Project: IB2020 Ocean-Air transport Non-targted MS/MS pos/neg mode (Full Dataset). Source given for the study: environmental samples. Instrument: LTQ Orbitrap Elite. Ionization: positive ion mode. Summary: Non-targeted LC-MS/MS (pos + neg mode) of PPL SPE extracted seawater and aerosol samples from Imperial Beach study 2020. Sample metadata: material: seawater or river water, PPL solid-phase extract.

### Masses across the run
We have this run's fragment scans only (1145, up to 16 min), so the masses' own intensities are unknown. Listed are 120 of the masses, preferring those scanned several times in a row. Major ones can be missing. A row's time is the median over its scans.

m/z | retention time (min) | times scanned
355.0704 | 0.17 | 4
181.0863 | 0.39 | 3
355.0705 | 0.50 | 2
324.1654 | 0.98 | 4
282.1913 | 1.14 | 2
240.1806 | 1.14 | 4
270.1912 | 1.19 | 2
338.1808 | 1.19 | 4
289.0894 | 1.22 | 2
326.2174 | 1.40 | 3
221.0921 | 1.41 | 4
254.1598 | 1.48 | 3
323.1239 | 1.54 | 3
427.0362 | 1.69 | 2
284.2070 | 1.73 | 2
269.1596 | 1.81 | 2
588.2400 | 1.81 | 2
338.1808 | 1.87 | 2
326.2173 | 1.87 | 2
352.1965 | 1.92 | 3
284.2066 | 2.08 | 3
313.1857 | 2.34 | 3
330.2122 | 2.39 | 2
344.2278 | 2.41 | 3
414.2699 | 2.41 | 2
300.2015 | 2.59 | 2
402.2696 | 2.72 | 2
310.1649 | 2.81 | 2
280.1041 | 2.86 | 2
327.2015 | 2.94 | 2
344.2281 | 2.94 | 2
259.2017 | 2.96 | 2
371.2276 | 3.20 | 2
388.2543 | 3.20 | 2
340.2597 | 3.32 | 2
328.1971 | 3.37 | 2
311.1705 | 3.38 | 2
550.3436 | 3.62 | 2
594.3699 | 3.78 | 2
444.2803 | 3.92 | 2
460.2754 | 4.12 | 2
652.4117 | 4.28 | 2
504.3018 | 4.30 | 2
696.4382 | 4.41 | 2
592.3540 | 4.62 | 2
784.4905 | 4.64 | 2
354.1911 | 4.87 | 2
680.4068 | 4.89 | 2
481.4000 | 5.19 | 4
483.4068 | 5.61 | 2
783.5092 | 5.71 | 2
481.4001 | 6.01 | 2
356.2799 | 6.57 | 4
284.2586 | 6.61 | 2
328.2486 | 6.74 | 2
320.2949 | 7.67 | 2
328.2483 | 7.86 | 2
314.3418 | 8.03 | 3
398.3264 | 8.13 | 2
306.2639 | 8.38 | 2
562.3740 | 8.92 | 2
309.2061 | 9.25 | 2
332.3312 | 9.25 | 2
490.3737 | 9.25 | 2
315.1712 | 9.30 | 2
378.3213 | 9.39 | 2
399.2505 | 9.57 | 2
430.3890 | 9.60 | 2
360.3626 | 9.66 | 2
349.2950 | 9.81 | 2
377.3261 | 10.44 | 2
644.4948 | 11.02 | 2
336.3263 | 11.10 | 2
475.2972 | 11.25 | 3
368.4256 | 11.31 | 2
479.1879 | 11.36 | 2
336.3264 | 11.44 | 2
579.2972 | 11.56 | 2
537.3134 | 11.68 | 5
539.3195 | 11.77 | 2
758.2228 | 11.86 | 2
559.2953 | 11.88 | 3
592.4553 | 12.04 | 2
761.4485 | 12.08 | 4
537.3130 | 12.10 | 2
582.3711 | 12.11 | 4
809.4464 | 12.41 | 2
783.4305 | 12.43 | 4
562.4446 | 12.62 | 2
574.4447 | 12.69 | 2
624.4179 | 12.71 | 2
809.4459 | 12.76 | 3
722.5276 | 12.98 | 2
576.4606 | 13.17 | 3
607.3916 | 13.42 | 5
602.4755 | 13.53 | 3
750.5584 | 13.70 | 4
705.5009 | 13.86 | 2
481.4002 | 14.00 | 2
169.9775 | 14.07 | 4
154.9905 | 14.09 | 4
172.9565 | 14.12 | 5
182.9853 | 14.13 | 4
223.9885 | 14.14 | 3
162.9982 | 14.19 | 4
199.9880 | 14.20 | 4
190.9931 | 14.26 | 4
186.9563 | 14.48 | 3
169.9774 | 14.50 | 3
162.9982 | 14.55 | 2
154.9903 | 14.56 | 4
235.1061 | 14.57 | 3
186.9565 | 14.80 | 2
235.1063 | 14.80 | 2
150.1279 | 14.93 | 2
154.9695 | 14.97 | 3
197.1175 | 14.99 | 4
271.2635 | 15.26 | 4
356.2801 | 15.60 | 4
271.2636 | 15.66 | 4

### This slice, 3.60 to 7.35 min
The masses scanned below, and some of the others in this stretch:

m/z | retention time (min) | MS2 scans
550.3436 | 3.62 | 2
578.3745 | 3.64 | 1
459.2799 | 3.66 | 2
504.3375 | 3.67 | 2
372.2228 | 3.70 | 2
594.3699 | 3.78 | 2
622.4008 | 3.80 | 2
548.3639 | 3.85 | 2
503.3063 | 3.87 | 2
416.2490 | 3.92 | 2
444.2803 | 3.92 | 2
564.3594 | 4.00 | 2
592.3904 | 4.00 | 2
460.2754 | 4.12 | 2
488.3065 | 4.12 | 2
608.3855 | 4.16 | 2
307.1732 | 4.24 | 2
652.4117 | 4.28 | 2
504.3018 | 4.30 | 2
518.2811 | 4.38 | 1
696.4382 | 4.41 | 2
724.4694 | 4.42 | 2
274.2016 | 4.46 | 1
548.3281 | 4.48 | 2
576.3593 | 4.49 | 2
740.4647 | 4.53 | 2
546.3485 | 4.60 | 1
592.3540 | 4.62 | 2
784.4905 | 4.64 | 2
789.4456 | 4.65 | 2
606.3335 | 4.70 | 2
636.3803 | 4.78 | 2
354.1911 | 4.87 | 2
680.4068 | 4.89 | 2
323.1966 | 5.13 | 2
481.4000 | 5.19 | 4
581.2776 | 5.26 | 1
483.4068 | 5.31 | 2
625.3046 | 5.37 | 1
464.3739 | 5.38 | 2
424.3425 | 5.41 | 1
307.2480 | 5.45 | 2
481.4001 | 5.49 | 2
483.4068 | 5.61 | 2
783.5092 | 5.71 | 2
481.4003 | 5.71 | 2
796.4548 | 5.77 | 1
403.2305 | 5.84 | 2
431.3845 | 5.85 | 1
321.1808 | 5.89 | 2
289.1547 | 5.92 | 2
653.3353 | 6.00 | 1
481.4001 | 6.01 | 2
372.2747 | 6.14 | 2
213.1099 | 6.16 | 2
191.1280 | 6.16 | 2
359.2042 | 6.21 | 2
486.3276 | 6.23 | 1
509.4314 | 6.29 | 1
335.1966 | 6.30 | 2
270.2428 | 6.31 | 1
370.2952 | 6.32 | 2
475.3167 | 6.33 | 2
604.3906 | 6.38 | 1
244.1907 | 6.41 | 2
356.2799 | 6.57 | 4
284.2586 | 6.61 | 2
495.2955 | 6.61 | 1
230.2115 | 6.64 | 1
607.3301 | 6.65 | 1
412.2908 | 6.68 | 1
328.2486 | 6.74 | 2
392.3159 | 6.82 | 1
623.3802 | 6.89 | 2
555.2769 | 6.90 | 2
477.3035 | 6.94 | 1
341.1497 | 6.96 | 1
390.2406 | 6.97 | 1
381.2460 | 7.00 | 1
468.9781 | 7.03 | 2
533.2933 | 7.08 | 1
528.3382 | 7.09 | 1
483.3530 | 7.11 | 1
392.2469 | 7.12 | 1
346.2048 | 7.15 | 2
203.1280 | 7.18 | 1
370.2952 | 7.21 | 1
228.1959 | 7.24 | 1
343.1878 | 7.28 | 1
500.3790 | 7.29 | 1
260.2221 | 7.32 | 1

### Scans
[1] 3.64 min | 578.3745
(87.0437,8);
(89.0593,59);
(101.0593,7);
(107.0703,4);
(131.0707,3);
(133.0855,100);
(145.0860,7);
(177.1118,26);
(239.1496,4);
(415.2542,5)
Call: Likely formula C25H52O13 ([M+NH4]+, ion C25H56NO13+). Confidence 0.94.
Ranked candidates for C25H52O13 [M+NH4]+:
  COCCOCCOCCOCCOCCOCCOCCOCCOCCOCCOCCOCCO, p=0.19
  CC(O)COCCOCCOCCOCCOCCOCCOCCOCCOCCOCCOCCO, p=0.11
  something else, p=0.70
Annotated peaks:
  177.1118 C8H17O4+
  145.0860 C7H13O3+
  133.0855 C6H13O3+
  101.0593 C5H9O2+
  89.0593 C4H9O2+
  87.0437 C4H7O2+

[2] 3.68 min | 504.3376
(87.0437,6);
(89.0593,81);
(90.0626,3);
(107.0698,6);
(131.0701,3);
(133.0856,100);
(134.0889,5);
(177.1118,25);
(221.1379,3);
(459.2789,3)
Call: [M+NH4]+ of C22H46O11; best candidate, uncertain: CCOCCOCCOCCOCCOCCOCCOCCOCCOCCOCCO. Confidence 0.64. Likely class: Organooxygen compounds.
Ranked candidates for C22H46O11 [M+NH4]+:
  CCOCCOCCOCCOCCOCCOCCOCCOCCOCCOCCO, p=0.64
  OCCOCCOCCOCCOCCCCOCCOCCOCCOCCOCCO, p=0.03
  something else, p=0.33
Annotated peaks:
  177.1118 C8H17O4+
  133.0856 C6H13O3+
  107.0698 C4H11O3+
  89.0593 C4H9O2+
  87.0437 C4H7O2+

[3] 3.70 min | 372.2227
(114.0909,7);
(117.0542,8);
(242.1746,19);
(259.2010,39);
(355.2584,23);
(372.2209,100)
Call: Composition C15H34NO9+; not identified further. This scan alone may not settle the call.

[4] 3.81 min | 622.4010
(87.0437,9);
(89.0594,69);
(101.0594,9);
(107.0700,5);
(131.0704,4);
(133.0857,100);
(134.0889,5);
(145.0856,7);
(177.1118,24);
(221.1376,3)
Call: Likely formula C27H56O14 ([M+NH4]+, ion C27H60NO14+). Confidence 0.86. Likely class: Organooxygen compounds.
Ranked candidates for C27H56O14 [M+NH4]+:
  COCCOCCOCCOCCOCCOCCOCCOCCOCCOCCOCCOCCOCCO, p=0.24
  OCCOCCOCCOCCOCCOCCOCCCOCCOCCOCCOCCOCCOCCO (in silico), p=0.04
  CC(COCCOCCOCCOCCOCCOCCO)OCCOCCOCCOCCOCCOCCO (in silico), p=0.03
  CC(O)COCCOCCOCCOCCOCCOCCOCCOCCOCCOCCOCCOCCO (in silico), p=0.03
  something else, p=0.66
Annotated peaks:
  177.1118 C8H17O4+
  145.0856 C7H13O3+
  133.0857 C6H13O3+
  107.0700 C4H11O3+
  101.0594 C5H9O2+
  89.0594 C4H9O2+
  87.0437 C4H7O2+

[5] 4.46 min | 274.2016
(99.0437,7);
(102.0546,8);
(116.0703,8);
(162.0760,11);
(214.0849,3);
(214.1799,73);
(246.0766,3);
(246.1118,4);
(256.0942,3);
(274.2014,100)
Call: Likely formula C14H27NO4 ([M+H]+, ion C14H28NO4+). Confidence 0.91. Likely class: Carboxylic acids and derivatives.
Ranked candidates for C14H27NO4 [M+H]+:
  3-[2-carboxyethyl(octyl)amino]propanoic acid, CCCCCCCCN(CCC(=O)O)CCC(=O)O, p=0.36
  3-[2-carboxyethyl(2-ethylhexyl)amino]propanoic acid, CCCCC(CC)CN(CCC(=O)O)CCC(=O)O, p=0.18
  something else, p=0.46
Annotated peaks:
  274.2014 C14H28NO4+ precursor
  214.1799 C12H24NO2+ loss of C2H4O2
  162.0760 C6H12NO4+
  116.0703 C5H10NO2+
  102.0546 C4H8NO2+
  99.0437 C5H7O2+

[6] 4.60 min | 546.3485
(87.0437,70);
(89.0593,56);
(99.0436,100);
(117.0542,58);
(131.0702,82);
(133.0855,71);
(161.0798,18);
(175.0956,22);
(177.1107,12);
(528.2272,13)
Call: Likely formula C24H48O12 ([M+NH4]+, ion C24H52NO12+). Confidence 0.97.
Ranked candidates for C24H48O12 [M+NH4]+:
  CCOCCOCCOCCOCCOCCOCCOCCOCCOCCOCCC(=O)OC, p=0.15
  CC(C)OC(=O)CCOCCOCCOCCOCCOCCOCCOCCOCCOCCO (in silico), p=0.03
  something else, p=0.82
Annotated peaks:
  177.1107 C8H17O4+
  175.0956 C8H15O4+
  161.0798 C7H13O4+
  133.0855 C6H13O3+
  131.0702 C6H11O3+
  117.0542 C5H9O3+
  99.0436 C5H7O2+
  89.0593 C4H9O2+
  87.0437 C4H7O2+

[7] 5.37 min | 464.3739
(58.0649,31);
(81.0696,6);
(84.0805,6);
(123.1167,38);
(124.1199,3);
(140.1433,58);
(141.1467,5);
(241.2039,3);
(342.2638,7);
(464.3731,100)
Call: Composition C28H50NO4+; not identified further. Confidence 0.99.
Annotated peaks:
  464.3731 C28H50NO4+ precursor
  342.2638 C19H36NO4+
  140.1433 C9H18N+
  123.1167 C9H15+
  84.0805 C5H10N+
  81.0696 C6H9+
  58.0649 C3H8N+

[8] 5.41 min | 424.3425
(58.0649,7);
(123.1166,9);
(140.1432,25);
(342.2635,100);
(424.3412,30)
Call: Composition C25H46NO4+; not identified further. Confidence 0.99. Likely class: Fatty Acyls.
Annotated peaks:
  424.3412 C25H46NO4+ precursor
  342.2635 C19H36NO4+ loss of C6H10
  140.1432 C9H18N+
  123.1166 C9H15+
  58.0649 C3H8N+

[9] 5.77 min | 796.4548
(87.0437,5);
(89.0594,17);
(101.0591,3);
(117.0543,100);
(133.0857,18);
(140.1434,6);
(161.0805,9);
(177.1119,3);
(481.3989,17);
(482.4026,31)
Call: Likely formula C34H66O19 ([M+NH4]+, ion C34H70NO19+). Confidence 0.92. Likely class: Carboxylic acids and derivatives.
Ranked candidates for C34H66O19 [M+NH4]+:
  COC(=O)COCCOCCOCCOCCOCCOCCOCCOCCOCCOCCOCCOCCOCCOCCOCC(=O)OC, p=0.49
  O=C(O)CCOCCOCCOCCOCCOCCOCCOCCOCCOCCOCCOCCOCCOCCOCCOCCC(=O)O, p=0.13
  something else, p=0.38
Annotated peaks:
  161.0805 C7H13O4+
  133.0857 C6H13O3+
  117.0543 C5H9O3+
  89.0594 C4H9O2+
  87.0437 C4H7O2+

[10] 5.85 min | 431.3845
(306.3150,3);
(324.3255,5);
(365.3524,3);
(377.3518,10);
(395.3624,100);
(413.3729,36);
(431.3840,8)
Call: Likely formula C24H50N2O4 ([M+H]+, ion C24H51N2O4+). Confidence 0.89.
Annotated peaks:
  431.3840 C24H51N2O4+ precursor
  413.3729 C24H49N2O3+ loss of H2O
  395.3624 C24H47N2O2+ loss of 2 H2O
  377.3518 C24H45N2O+ loss of 3 H2O
  324.3255 C21H42NO+

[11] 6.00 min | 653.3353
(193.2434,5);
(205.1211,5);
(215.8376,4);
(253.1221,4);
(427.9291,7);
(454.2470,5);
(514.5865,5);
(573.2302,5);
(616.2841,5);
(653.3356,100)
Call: Composition C28H54NaO15+; not identified further. Another ion of the same compound would help confirm this.

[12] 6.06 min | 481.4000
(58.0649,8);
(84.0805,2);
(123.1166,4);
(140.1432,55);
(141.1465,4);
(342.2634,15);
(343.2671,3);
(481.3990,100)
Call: Likely formula C28H52N2O4 ([M+H]+, ion C28H53N2O4+). Confidence 0.99. Likely class: Fatty Acyls.
Annotated peaks:
  481.3990 C28H53N2O4+ precursor
  342.2634 C19H36NO4+
  140.1432 C9H18N+
  123.1166 C9H15+
  58.0649 C3H8N+

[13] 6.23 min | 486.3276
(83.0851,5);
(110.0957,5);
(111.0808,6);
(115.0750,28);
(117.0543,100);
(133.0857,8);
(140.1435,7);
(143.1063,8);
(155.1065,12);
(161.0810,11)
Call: Likely formula C22H44O10 ([M+NH4]+, ion C22H48NO10+). Confidence 0.91.
Annotated peaks:
  161.0810 C7H13O4+
  155.1065 C9H15O2+
  143.1063 C8H15O2+
  133.0857 C6H13O3+
  117.0543 C5H9O3+
  115.0750 C6H11O2+
  111.0808 C7H11O+
  83.0851 C6H11+

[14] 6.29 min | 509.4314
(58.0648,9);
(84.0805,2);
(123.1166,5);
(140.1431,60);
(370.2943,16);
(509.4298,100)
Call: Likely formula C30H56N2O4 ([M+H]+, ion C30H57N2O4+). Confidence 0.93.
Ranked candidates for C30H56N2O4 [M+H]+:
  bis(2,2,6,6-tetramethylpiperidin-4-yl) dodecanedioate, CC1(C)CC(OC(=O)CCCCCCCCCCC(=O)OC2CC(C)(C)NC(C)(C)C2)CC(C)(C)N1, p=0.48
  bis(2,2,6,6-tetramethylpiperidin-4-yl) 2-ethyldecanedioate, CCC(CCCCCCCC(=O)OC1CC(C)(C)NC(C)(C)C1)C(=O)OC1CC(C)(C)NC(C)(C)C1, p=0.19
  bis(2,2,6,6-tetramethylpiperidin-4-yl) 3-ethyldecanedioate, CCC(CCCCCCC(=O)OC1CC(C)(C)NC(C)(C)C1)CC(=O)OC1CC(C)(C)NC(C)(C)C1, p=0.05
  something else, p=0.28
Annotated peaks:
  509.4298 C30H57N2O4+ precursor
  370.2943 C21H40NO4+
  140.1431 C9H18N+
  123.1166 C9H15+
  58.0648 C3H8N+

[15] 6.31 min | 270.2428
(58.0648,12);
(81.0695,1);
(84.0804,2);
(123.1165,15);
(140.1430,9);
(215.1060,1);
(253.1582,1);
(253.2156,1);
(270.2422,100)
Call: Likely formula C16H31NO2 ([M+H]+, ion C16H32NO2+). Confidence 0.99.
Ranked candidates for C16H31NO2 [M+H]+:
  heptanoic acid (2,2,6,6-tetramethyl-4-piperidinyl) ester, CCCCCCC(=O)OC1CC(C)(C)NC(C)(C)C1, p=0.48
  something else, p=0.52
Annotated peaks:
  270.2422 C16H32NO2+ precursor
  253.2156 C16H29O2+ loss of NH3
  140.1430 C9H18N+
  123.1165 C9H15+
  84.0804 C5H10N+
  81.0695 C6H9+
  58.0648 C3H8N+

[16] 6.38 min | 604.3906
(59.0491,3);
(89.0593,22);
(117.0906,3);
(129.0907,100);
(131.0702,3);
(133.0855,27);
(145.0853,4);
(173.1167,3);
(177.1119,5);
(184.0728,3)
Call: Likely formula C27H54O13 ([M+NH4]+, ion C27H58NO13+). Confidence 0.96.
Ranked candidates for C27H54O13 [M+NH4]+:
  CCC(C)C(=O)OCCOCCOCCOCCOCCOCCOCCOCCOCCOCCOCCO, p=0.23
  CC(C)CC(=O)OCCOCCOCCOCCOCCOCCOCCOCCOCCOCCOCCO (in silico), p=0.06
  CCCCC(=O)OCCOCCOCCOCCOCCOCCOCCOCCOCCOCCOCCO (in silico), p=0.05
  something else, p=0.66
Annotated peaks:
  177.1119 C8H17O4+
  133.0855 C6H13O3+
  129.0907 C7H13O2+
  89.0593 C4H9O2+

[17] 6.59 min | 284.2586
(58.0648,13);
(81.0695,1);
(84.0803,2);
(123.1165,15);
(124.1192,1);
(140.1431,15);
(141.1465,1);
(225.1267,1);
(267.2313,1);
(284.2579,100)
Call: Likely formula C17H33NO2 ([M+H]+, ion C17H34NO2+). Confidence 0.99.
Ranked candidates for C17H33NO2 [M+H]+:
  (2,2,6,6-tetramethylpiperidin-4-yl) octanoate, CCCCCCCC(=O)OC1CC(C)(C)NC(C)(C)C1, p=0.32
  (2,2,6,6-tetramethylpiperidin-4-yl) 2-propylpentanoate, CCCC(CCC)C(=O)OC1CC(C)(C)NC(C)(C)C1, p=0.03
  something else, p=0.65
Annotated peaks:
  284.2579 C17H34NO2+ precursor
  267.2313 C17H31O2+ loss of NH3
  140.1431 C9H18N+
  123.1165 C9H15+
  84.0803 C5H10N+
  81.0695 C6H9+
  58.0648 C3H8N+

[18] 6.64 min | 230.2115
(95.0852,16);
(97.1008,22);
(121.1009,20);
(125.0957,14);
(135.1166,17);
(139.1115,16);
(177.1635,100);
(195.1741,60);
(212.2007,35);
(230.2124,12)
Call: Composition C13H28NO2+; not identified further. Confidence 0.99. Likely class: Fatty Acyls.
Annotated peaks:
  230.2124 C13H28NO2+ precursor
  212.2007 C13H26NO+ loss of H2O
  195.1741 C13H23O+ loss of H2O + NH3
  177.1635 C13H21+ loss of 2 H2O + NH3
  135.1166 C10H15+
  125.0957 C8H13O+
  121.1009 C9H13+
  97.1008 C7H13+
  95.0852 C7H11+

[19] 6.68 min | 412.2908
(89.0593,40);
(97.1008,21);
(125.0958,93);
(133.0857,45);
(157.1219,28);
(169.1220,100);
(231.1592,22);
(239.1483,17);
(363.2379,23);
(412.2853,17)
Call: Likely formula C19H38O8 ([M+NH4]+, ion C19H42NO8+). Confidence 0.97. Likely class: Fatty Acyls.
Annotated peaks:
  412.2853 C19H42NO8+ precursor
  239.1483 C10H23O6+
  169.1220 C10H17O2+
  157.1219 C9H17O2+
  133.0857 C6H13O3+
  125.0958 C8H13O+
  97.1008 C7H13+
  89.0593 C4H9O2+

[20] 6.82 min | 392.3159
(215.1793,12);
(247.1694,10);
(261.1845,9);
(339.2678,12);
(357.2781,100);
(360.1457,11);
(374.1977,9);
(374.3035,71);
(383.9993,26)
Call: Likely formula C24H41NO3 ([M+H]+, ion C24H42NO3+). Confidence 0.74. Likely class: Steroids and steroid derivatives.
Ranked candidates for C24H41NO3 [M+H]+:
  CC(CCC(=O)O)C1CCC2C3CCC4CC(N)CCC4(C)C3CC(O)C12C, p=0.18
  CC(CCC(=O)O)C1CCC2C3C(O)CC4CC(N)CCC4(C)C3CCC12C, p=0.11
  CC(CCC(=O)O)C1C(N)CC2C3CCC4CCCCC4(C)C3CC(O)C21C, p=0.04
  CC(CCC(=O)O)C1CCC2C3CCC4CC(O)CCC4(C)C3CC(N)C12C, p=0.03
  something else, p=0.64
Annotated peaks:
  374.3035 C24H40NO2+ loss of H2O
  357.2781 C24H37O2+ loss of H2O + NH3
  339.2678 C24H35O+ loss of 2 H2O + NH3
  261.1845 C17H25O2+
  247.1694 C16H23O2+
  215.1793 C16H23+

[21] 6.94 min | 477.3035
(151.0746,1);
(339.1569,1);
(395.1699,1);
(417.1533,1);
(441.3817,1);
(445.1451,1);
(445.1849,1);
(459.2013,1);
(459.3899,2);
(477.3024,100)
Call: Composition C22H46NaO9+; not identified further. Another ion of the same compound would help confirm this.

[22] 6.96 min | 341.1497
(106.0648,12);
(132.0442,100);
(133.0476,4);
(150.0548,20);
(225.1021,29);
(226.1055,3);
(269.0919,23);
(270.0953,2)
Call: Composition C19H21N2O4+; not identified further. Confidence 0.99.
Annotated peaks:
  269.0919 C15H13N2O3+ loss of C4H8O
  225.1021 C14H13N2O+
  150.0548 C8H8NO2+
  132.0442 C8H6NO+
  106.0648 C7H8N+

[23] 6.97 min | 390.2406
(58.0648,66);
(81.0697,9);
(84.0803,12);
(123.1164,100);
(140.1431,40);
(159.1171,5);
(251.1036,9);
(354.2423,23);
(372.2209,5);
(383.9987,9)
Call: Fragments with one fitting formula: 140.1431 C9H18N+, 123.1164 C9H15+, 84.0803 C5H10N+, 81.0697 C6H9+, 58.0648 C3H8N+. Candidate ion formulas, none certain: C19H37NO5P+ 0.18.

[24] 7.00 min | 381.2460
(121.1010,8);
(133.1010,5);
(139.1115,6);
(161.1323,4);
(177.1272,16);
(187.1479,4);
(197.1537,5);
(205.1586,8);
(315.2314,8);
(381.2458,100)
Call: Precursor ion composition C22H37O3S+; no structure assigned.
Annotated peaks:
  381.2458 C22H37O3S+ precursor
  315.2314 C21H31O2+
  205.1586 C14H21O+
  197.1537 C12H21O2+
  187.1479 C14H19+
  177.1272 C12H17O+
  161.1323 C12H17+
  139.1115 C9H15O+
  133.1010 C10H13+
  121.1010 C9H13+

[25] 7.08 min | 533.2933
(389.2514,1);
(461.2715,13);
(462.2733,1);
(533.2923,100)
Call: Likely formula C24H46O11 ([M+Na]+, ion C24H46NaO11+). This scan alone may not settle the call. Confidence 0.90.
Annotated peaks:
  533.2923 C24H46NaO11+ precursor
  461.2715 C21H42NaO9+ loss of C3H4O2
  389.2514 C20H37O7+

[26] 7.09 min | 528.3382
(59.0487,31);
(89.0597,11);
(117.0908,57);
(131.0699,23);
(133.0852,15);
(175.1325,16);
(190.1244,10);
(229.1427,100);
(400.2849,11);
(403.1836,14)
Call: Appears at about the same time as scan 25, and the two masses fit one molecule, C24H46O11, as [M+Na]+ there and [M+NH4]+ here. That would make the ion C24H50NO11+.
Annotated peaks:
  229.1427 C12H21O4+
  175.1325 C9H19O3+
  133.0852 C6H13O3+
  131.0699 C6H11O3+
  117.0908 C6H13O2+
  89.0597 C4H9O2+
  59.0487 C3H7O+

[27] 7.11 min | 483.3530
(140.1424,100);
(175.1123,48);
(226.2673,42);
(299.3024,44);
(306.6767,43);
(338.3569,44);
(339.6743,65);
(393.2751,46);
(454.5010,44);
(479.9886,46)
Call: Composition C24H51O9+; not identified further. This scan alone may not settle the call.

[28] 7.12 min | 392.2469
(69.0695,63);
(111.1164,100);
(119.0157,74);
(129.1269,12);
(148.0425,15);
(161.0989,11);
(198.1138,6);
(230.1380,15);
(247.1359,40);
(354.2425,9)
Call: Best ion formula, uncertain: C19H38NO5S+. Confidence 0.65.
Annotated peaks:
  247.1359 C12H23O3S+
  230.1380 C11H20NO4+
  161.0989 C8H17OS+
  148.0425 C5H10NO2S+
  129.1269 C8H17O+
  119.0157 C4H7O2S+
  111.1164 C8H15+
  69.0695 C5H9+

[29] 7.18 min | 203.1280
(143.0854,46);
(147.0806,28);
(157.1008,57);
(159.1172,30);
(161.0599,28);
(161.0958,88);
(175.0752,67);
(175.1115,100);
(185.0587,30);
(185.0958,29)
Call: Best ion formula, uncertain: C10H19O4+. May be an in-source fragment.

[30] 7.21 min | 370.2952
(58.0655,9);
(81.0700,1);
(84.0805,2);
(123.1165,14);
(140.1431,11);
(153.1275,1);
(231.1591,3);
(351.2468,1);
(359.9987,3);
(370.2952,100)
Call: Composition C21H40NO4+; not identified further. Confidence 1.00. Likely class: Fatty Acyls.
Annotated peaks:
  370.2952 C21H40NO4+ precursor
  231.1591 C12H23O4+
  153.1275 C10H17O+
  140.1431 C9H18N+
  123.1165 C9H15+
  84.0805 C5H10N+
  81.0700 C6H9+
  58.0655 C3H8N+

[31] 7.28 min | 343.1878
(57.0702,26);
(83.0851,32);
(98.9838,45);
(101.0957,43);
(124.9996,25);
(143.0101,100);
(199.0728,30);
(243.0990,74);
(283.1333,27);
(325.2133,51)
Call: [M+H]+ of C14H31O7P; best candidate, uncertain: bis(2-butoxyethyl) 2-hydroxyethyl phosphate, CCCCOCCOP(=O)(OCCO)OCCOCCCC. Confidence 0.59.
Ranked candidates for C14H31O7P [M+H]+:
  bis(2-butoxyethyl) 2-hydroxyethyl phosphate, CCCCOCCOP(=O)(OCCO)OCCOCCCC, p=0.59
  something else, p=0.41
Annotated peaks:
  243.0990 C8H20O6P+
  199.0728 C6H16O5P+
  143.0101 C2H8O5P+
  124.9996 C2H6O4P+
  101.0957 C6H13O+
  98.9838 H4O4P+
  83.0851 C6H11+
  57.0702 C4H9+

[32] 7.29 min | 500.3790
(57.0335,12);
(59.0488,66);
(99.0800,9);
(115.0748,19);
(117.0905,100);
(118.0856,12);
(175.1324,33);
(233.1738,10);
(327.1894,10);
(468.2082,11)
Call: Likely PPG (8), CC(O)COC(C)COC(C)COC(C)COC(C)COC(C)COC(C)COC(C)CO (C24H50O9, [M+NH4]+). Confidence 0.82. Likely class: Organooxygen compounds.
Ranked candidates for C24H50O9 [M+NH4]+:
  PPG (8), CC(O)COC(C)COC(C)COC(C)COC(C)COC(C)COC(C)COC(C)CO, p=0.82
  something else, p=0.18
Annotated peaks:
  233.1738 C12H25O4+
  175.1324 C9H19O3+
  117.0905 C6H13O2+
  115.0748 C6H11O2+
  99.0800 C6H11O+
  59.0488 C3H7O+
  57.0335 C3H5O+

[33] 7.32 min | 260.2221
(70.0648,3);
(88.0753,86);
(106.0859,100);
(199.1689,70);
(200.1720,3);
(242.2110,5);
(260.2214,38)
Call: Likely N,N-bis(2-hydroxyethyl)decanamide, CCCCCCCCCC(=O)N(CCO)CCO (C14H29NO3, [M+H]+). Confidence 0.77.
Ranked candidates for C14H29NO3 [M+H]+:
  N,N-bis(2-hydroxyethyl)decanamide, CCCCCCCCCC(=O)N(CCO)CCO, p=0.77
  something else, p=0.23
Annotated peaks:
  260.2214 C14H30NO3+ precursor
  242.2110 C14H28NO2+ loss of H2O
  199.1689 C12H23O2+ loss of C2H7NO
  106.0859 C4H12NO2+ from *N(CCO)CCO
  88.0753 C4H10NO+

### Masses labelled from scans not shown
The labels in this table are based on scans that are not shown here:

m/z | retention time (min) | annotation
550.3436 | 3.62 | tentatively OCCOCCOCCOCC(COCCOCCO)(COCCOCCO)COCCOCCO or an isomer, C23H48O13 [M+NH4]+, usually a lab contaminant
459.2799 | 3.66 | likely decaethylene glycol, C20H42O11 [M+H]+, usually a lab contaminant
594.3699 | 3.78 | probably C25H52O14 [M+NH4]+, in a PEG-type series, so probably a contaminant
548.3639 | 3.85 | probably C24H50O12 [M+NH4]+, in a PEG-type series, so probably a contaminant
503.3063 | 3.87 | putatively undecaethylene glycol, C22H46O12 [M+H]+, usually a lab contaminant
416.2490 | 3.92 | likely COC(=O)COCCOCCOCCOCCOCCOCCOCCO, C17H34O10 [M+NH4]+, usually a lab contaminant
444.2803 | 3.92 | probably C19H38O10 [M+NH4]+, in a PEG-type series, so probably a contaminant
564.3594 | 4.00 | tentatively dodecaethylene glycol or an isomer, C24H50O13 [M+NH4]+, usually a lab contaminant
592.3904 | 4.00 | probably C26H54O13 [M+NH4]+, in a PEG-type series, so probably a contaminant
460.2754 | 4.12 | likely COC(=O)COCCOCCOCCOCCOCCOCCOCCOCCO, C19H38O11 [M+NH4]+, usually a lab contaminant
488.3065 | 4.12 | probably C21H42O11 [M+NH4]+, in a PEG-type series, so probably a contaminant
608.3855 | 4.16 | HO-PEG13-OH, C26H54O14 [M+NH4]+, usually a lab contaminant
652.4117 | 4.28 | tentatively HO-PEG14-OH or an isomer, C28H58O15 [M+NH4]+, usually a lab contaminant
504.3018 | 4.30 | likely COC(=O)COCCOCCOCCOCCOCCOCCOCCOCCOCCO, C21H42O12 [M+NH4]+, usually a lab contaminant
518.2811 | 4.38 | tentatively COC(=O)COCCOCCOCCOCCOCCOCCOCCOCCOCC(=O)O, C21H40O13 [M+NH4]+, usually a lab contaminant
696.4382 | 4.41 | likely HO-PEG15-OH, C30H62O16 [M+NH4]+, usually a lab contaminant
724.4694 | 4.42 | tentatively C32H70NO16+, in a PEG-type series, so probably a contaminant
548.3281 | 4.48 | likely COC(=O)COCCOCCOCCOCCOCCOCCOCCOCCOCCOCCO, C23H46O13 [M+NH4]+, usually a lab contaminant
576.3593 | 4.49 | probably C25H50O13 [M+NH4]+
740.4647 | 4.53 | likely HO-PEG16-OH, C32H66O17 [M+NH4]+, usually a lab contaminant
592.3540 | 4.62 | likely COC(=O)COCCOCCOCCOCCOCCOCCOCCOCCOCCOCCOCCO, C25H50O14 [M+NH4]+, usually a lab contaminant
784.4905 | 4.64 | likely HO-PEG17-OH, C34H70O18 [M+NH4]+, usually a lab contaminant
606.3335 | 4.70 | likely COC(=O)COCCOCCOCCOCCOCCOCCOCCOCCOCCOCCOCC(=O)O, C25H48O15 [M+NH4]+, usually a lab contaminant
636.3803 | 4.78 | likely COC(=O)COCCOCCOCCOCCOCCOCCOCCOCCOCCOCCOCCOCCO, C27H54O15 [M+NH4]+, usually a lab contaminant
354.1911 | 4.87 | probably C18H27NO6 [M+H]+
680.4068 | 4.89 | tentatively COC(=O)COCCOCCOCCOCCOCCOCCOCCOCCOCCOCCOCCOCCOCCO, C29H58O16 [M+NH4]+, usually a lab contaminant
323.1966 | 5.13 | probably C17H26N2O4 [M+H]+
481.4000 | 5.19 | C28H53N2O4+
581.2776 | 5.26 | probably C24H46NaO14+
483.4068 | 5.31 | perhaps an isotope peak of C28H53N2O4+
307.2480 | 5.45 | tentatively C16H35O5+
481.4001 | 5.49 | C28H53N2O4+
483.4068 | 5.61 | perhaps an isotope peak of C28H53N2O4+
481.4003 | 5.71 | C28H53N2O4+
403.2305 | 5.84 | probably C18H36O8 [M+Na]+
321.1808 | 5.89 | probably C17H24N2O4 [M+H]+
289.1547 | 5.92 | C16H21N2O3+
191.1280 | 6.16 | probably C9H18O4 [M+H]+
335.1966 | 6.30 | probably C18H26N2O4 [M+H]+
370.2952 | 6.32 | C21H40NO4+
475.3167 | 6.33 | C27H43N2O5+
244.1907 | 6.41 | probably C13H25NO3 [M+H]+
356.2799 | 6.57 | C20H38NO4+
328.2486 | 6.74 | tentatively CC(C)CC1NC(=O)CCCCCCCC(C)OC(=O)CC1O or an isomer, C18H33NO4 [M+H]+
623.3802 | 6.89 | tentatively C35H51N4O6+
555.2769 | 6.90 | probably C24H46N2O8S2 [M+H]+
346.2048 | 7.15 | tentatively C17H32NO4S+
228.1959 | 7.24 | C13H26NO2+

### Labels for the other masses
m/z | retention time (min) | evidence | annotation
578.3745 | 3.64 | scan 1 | probably C25H52O13 [M+NH4]+
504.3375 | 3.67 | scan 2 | tentatively CCOCCOCCOCCOCCOCCOCCOCCOCCOCCOCCO, C22H46O11 [M+NH4]+, usually a lab contaminant
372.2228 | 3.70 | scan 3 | probably C15H34NO9+, in a PEG-type series, so probably a contaminant
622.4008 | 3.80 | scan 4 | probably C27H56O14 [M+NH4]+
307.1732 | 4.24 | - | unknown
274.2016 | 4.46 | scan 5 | probably C14H27NO4 [M+H]+
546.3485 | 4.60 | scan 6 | probably C24H48O12 [M+NH4]+
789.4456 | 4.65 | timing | probably [M+Na]+ of the molecule that gives 784.4905 (likely HO-PEG17-OH), usually a lab contaminant
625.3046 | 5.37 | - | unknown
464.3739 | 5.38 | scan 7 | C28H50NO4+
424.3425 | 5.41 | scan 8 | C25H46NO4+
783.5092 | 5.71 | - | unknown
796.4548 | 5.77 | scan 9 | probably C34H66O19 [M+NH4]+
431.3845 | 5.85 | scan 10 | probably C24H50N2O4 [M+H]+
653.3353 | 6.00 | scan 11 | probably C28H54NaO15+
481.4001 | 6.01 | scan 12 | probably C28H52N2O4 [M+H]+
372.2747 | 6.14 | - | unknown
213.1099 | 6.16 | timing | probably [M+Na]+ of the molecule that gives 191.1280 (C9H18O4)
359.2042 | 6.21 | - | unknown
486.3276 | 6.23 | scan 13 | probably C22H44O10 [M+NH4]+
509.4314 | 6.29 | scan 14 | probably C30H56N2O4 [M+H]+
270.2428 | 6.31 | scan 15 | probably C16H31NO2 [M+H]+
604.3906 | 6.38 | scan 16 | probably C27H54O13 [M+NH4]+
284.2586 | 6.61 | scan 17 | probably C17H33NO2 [M+H]+
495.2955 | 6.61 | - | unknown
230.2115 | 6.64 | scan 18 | C13H28NO2+
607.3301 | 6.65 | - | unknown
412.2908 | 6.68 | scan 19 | probably C19H38O8 [M+NH4]+
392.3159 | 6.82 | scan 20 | probably C24H41NO3 [M+H]+
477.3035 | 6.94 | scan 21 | probably C22H46NaO9+
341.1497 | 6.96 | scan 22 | C19H21N2O4+
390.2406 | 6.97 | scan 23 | unknown
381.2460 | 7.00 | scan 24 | C22H37O3S+
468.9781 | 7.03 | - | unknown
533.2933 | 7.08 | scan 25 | probably C24H46O11 [M+Na]+
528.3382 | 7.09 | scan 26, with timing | probably [M+NH4]+ of the molecule that gives 533.2933 (C24H46O11)
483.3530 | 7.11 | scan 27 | probably C24H51O9+
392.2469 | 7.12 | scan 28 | tentatively C19H38NO5S+
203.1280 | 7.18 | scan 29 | tentatively C10H19O4+
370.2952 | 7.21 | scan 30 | C21H40NO4+
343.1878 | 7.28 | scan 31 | tentatively bis(2-butoxyethyl) 2-hydroxyethyl phosphate, C14H31O7P [M+H]+, usually a lab contaminant
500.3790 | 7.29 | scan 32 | likely PPG (8), C24H50O9 [M+NH4]+, usually a lab contaminant
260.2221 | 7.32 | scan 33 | likely N,N-bis(2-hydroxyethyl)decanamide, C14H29NO3 [M+H]+, usually a lab contaminant

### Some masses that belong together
- At 4.64 min, 2 masses probably come from one molecule, likely HO-PEG17-OH (C34H70O18), usually a lab contaminant: 784.4905 [M+NH4]+ and 789.4456 [M+Na]+.
- At 6.16 min, 2 masses probably come from one molecule, C9H18O4: 191.1280 [M+H]+ and 213.1099 [M+Na]+.
- At 7.08 min, 2 masses probably come from one molecule, C24H46O11: 533.2933 [M+Na]+ and 528.3382 [M+NH4]+.